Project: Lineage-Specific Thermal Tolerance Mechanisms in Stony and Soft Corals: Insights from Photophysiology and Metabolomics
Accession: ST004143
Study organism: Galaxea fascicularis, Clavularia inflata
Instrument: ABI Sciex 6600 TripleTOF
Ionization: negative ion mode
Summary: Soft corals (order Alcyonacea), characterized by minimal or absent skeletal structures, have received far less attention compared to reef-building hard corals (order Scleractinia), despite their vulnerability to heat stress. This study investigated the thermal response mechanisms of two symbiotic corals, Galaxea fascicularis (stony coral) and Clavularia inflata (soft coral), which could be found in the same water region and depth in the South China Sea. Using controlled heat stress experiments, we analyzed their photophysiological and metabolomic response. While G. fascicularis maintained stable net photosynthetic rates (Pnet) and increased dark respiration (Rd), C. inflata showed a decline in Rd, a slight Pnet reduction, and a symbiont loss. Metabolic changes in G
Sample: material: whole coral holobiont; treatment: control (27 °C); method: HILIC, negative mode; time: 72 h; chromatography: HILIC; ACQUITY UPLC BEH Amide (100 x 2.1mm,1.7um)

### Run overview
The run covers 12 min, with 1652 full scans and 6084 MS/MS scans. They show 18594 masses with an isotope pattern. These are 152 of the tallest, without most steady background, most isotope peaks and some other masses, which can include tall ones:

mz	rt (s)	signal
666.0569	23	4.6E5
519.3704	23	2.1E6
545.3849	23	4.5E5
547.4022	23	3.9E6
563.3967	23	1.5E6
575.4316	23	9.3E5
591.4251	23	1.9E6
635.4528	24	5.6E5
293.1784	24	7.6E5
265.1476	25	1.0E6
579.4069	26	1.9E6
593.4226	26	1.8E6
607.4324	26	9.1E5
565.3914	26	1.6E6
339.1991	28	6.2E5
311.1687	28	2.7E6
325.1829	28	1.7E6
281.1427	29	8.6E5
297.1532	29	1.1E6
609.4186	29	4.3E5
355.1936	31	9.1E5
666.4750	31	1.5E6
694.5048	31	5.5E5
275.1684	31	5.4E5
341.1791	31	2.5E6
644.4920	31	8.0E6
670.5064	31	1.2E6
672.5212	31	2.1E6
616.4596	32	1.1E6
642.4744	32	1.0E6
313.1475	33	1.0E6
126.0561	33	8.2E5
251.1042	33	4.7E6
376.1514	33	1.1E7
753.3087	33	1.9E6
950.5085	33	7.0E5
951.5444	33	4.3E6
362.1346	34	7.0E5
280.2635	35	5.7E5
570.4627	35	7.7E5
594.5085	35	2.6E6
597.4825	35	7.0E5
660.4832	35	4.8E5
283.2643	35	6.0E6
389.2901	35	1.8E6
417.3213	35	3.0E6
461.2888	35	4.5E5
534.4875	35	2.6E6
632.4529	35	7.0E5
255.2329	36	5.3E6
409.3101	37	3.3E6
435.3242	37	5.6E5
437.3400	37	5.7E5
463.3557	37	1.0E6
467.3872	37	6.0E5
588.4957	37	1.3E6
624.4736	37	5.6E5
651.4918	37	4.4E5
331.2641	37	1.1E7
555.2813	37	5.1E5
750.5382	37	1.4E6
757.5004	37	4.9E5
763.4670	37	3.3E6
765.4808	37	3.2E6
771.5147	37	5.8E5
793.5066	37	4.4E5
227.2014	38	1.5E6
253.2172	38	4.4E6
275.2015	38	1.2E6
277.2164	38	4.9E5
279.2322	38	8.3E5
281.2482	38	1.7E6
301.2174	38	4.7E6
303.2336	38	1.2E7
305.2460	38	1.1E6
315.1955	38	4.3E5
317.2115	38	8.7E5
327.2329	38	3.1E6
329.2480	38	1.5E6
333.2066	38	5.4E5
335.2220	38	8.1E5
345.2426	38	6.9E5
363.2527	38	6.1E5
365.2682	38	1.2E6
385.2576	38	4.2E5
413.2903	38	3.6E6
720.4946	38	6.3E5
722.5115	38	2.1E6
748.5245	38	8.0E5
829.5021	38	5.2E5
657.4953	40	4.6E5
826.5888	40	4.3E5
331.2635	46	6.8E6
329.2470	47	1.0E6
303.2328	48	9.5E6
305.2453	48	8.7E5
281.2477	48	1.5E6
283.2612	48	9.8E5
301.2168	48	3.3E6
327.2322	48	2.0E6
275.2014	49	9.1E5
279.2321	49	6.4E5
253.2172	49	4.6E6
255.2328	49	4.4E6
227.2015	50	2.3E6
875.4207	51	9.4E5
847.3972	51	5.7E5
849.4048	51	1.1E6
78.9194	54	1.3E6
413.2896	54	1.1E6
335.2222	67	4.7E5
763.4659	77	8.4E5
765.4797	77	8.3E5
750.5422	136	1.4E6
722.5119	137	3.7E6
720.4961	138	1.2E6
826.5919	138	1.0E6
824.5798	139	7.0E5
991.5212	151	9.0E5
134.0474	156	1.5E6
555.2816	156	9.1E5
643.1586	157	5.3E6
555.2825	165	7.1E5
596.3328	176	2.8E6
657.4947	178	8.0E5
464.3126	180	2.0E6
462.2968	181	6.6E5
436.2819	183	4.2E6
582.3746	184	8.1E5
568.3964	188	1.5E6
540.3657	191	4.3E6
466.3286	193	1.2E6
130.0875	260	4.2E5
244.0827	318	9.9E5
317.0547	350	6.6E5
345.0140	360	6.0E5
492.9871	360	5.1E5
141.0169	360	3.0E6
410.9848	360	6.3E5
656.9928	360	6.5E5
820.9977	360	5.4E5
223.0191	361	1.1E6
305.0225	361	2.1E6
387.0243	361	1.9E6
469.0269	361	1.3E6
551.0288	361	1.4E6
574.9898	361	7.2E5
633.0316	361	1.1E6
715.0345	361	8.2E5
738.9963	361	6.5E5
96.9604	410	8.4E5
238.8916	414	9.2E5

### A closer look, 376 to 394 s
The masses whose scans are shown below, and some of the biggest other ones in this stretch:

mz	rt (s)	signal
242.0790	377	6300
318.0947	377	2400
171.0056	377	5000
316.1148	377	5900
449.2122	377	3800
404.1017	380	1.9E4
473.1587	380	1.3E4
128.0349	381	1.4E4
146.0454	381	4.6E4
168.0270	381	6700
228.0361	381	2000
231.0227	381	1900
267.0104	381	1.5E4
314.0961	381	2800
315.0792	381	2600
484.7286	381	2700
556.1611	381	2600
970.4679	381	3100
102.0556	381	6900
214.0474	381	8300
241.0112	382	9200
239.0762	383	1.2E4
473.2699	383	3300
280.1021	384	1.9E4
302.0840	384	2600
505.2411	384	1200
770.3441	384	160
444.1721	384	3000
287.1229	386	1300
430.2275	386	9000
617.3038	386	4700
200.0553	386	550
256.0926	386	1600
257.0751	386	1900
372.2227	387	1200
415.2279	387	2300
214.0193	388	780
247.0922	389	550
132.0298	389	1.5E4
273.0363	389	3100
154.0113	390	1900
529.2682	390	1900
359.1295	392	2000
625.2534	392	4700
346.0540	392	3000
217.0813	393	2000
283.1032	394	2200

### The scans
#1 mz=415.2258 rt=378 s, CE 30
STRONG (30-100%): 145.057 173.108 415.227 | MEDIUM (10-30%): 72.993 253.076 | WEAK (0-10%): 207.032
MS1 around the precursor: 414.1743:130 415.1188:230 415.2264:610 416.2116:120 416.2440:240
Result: Small ions: 72.993 C2HO3-. Ranked ion formulas (unconfirmed): C20H35N2O5S-, score 0.28. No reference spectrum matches.

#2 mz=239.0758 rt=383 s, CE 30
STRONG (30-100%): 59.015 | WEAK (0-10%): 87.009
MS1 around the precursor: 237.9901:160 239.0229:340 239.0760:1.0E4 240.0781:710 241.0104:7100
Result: The ion is C8H15O8-.
Candidates for C6H12O6 [M+CH3COO]-, with the chance of each: myo-Inositol, OC1C(O)C(O)C(O)C(O)C1O (30%); none of these (70%)
Annotated peaks: 87.009 C3H3O3-; 59.015 C2H3O2-

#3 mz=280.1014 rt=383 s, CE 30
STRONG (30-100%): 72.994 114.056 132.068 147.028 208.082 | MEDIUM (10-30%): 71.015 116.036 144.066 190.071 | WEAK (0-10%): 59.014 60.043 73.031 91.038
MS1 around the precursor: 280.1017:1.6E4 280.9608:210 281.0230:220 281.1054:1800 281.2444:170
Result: The ion is C10H18NO8-.
Annotated peaks: 208.082 C7H14NO6-; 190.071 C7H12NO5-; 144.066 C6H10NO3-; 132.068 C5H10NO3-; 116.036 C4H6NO3-; 114.056 C5H8NO2-; 72.994 C2HO3-; 71.015 C3H3O2-; 59.014 C2H3O2-

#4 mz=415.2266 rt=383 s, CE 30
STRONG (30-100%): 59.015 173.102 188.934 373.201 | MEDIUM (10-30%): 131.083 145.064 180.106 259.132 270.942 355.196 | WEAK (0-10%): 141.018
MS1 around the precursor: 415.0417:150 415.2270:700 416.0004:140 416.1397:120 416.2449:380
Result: Tentative composition C17H31N6O6-. A better scan would help confirm this.

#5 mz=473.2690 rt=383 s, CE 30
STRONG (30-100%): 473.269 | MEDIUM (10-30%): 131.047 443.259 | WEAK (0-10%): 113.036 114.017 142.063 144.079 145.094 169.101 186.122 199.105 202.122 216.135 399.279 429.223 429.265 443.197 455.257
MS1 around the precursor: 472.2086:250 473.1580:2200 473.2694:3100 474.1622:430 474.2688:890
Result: Losses from the precursor: H2O to 455.257, CH2O to 443.259. No confident formula. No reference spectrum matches.

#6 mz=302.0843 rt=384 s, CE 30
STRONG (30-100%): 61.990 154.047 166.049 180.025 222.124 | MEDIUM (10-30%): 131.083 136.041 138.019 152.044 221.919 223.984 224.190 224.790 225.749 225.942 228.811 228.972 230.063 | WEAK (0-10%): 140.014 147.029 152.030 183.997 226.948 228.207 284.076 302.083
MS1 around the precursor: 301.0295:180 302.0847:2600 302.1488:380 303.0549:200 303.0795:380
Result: The ion is C10H17NNaO8-. Another ion of the same compound would help confirm this.

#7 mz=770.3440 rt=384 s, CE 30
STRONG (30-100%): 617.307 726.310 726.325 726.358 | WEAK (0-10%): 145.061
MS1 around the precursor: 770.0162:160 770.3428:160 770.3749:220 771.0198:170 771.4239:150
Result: Losses from the precursor: CO2 to 726.358. Small ions: 145.061 C5H9N2O3-. No confident formula. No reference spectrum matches. The spectrum may be mixed.

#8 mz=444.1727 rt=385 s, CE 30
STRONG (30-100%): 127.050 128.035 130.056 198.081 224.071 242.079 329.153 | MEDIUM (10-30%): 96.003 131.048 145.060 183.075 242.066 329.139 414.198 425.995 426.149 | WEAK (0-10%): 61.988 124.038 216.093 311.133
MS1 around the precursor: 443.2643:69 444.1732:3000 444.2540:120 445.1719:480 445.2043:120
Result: Small ions: 128.035 C5H6NO3-. No confident formula. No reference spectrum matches.

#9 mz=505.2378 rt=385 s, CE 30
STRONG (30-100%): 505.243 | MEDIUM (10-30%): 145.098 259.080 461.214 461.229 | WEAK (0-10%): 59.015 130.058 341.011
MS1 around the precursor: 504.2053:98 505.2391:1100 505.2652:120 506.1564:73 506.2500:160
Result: Ranked ion formulas (unconfirmed): C22H37N2O11-, score 0.10. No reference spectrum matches.

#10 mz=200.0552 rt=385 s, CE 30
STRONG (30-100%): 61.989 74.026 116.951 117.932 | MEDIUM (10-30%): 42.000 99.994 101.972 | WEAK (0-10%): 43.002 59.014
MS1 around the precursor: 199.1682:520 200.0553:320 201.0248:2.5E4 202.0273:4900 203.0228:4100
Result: Tentative composition C8H10NO5-. A better scan would help confirm this.

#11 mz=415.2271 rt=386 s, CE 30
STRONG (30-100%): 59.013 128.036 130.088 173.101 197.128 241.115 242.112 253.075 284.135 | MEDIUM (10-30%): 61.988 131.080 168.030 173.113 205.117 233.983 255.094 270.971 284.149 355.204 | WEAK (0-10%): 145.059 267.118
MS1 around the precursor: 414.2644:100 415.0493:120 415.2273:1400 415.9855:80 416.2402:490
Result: Small ions: 130.088 C6H12NO2-, 128.036 C5H6NO3-, 59.013 C2H3O2-. No confident formula. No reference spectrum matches.

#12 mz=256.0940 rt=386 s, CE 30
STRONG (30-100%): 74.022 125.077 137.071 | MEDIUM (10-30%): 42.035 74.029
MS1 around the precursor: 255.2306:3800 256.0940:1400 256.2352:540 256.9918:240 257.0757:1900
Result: The ion is C8H19NO6P-. A better scan would help confirm this. Some main peaks are unassigned, so the spectrum may be mixed.

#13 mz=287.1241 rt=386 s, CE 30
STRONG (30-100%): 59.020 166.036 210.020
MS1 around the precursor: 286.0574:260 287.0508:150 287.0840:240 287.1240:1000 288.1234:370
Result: Tentative composition C12H19N2O6-. Another ion of the same compound would help confirm this. Some main peaks are unassigned, so the spectrum may be mixed.

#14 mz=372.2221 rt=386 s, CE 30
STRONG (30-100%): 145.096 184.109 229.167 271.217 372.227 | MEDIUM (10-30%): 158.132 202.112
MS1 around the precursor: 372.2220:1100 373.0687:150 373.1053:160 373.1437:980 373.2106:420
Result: Ion C16H30N5O5-, likely [M-H]- of C16H31N5O5; structure open. Likely class: Polypeptides. A better scan would help confirm this.
Candidates for C16H31N5O5 [M-H]-, with the chance of each: CC(NC(=O)C(N)C(C)C)C(=O)NCC(=O)NC(CCCCN)C(=O)O (in silico) (14%); none of these (86%)
Annotated peaks: 372.227 C16H30N5O5- (precursor); 229.167 C10H21N4O2-; 202.112 C12H14N2O-•; 184.109 C8H14N3O2-

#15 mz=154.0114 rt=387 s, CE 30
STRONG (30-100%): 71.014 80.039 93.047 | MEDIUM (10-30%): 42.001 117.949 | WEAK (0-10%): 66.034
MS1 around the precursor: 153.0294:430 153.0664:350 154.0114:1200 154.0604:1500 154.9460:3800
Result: Tentative composition C4H5NNaO4-. Another ion of the same compound would help confirm this. Some main peaks are unassigned, so the spectrum may be mixed. The spectrum may be mixed.

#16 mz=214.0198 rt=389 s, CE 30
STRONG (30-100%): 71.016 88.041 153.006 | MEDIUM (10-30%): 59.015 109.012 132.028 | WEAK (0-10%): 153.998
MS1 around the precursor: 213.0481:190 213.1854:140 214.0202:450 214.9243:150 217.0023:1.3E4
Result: Small ions: 88.041 C3H6NO2-, 59.015 C2H3O2-. No confident formula. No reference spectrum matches.

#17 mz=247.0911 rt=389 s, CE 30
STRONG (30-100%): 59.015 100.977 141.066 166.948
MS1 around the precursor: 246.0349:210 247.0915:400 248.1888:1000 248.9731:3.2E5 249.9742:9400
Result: Tentative composition C9H15N2O6-. A better scan would help confirm this.
Candidates for C9H16N2O6 [M-H]-, with the chance of each: gamma-glutamylthreonine, CC(O)C(NC(=O)CCC(N)C(=O)O)C(=O)O (17%); Glu-Thr, CC(O)C(NC(=O)C(N)CCC(=O)O)C(=O)O (3%); none of these (80%)
Annotated peaks: 141.066 C6H9N2O2-; 59.015 C2H3O2-

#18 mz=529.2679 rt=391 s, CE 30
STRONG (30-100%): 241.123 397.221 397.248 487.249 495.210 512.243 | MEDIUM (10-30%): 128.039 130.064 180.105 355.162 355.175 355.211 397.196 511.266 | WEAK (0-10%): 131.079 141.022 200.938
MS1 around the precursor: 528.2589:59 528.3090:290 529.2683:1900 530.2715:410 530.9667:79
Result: Losses from the precursor: NH3 to 512.243. Ranked ion formulas (unconfirmed): C24H41N4O7S-, score 0.39. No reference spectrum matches.

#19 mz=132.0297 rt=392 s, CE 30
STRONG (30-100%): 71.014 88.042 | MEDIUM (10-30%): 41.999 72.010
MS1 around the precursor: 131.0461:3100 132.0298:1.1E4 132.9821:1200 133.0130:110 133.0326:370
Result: The ion is C4H6NO4-.

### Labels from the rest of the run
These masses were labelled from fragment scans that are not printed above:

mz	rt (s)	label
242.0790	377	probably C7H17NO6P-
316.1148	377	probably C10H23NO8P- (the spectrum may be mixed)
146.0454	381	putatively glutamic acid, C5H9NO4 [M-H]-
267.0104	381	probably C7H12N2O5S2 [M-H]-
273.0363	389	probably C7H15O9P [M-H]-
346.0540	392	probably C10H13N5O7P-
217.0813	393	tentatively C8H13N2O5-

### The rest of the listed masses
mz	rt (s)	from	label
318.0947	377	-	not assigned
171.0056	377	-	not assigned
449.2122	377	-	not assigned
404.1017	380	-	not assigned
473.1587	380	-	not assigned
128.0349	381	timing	probably [M-H-H2O]- of the molecule that gives 146.0454 (putatively glutamic acid)
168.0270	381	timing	probably [M+Na-2H]- of the molecule that gives 146.0454 (putatively glutamic acid)
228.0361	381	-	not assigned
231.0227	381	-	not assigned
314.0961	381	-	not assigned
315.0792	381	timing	probably [2M+Na-2H]- of the molecule that gives 146.0454 (putatively glutamic acid)
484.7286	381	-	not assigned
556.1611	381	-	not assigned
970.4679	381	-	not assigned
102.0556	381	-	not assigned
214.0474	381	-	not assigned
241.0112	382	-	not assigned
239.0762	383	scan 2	C8H15O8-
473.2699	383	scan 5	not assigned
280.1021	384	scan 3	C10H18NO8-
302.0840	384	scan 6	probably C10H17NNaO8-
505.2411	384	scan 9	not assigned
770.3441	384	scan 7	not assigned
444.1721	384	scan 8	not assigned
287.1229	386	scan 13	tentatively C12H19N2O6- (the spectrum may be mixed)
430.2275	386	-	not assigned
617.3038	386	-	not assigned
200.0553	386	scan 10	tentatively C8H10NO5-
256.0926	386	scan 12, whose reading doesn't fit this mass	not assigned
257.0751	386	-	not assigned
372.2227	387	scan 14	probably C16H31N5O5 [M-H]-
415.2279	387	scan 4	tentatively C17H31N6O6-
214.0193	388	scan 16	not assigned
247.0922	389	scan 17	tentatively C9H15N2O6-
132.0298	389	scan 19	probably C4H6NO4-
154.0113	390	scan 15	tentatively C4H5NNaO4- (the spectrum may be mixed)
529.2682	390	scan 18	not assigned
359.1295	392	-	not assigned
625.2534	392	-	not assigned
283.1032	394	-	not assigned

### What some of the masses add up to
- At 381 s, 4 masses probably come from one molecule, putatively glutamic acid (C5H9NO4): 146.0454 [M-H]-, 168.0270 [M+Na-2H]-, 128.0349 [M-H-H2O]- and 315.0792 [2M+Na-2H]-.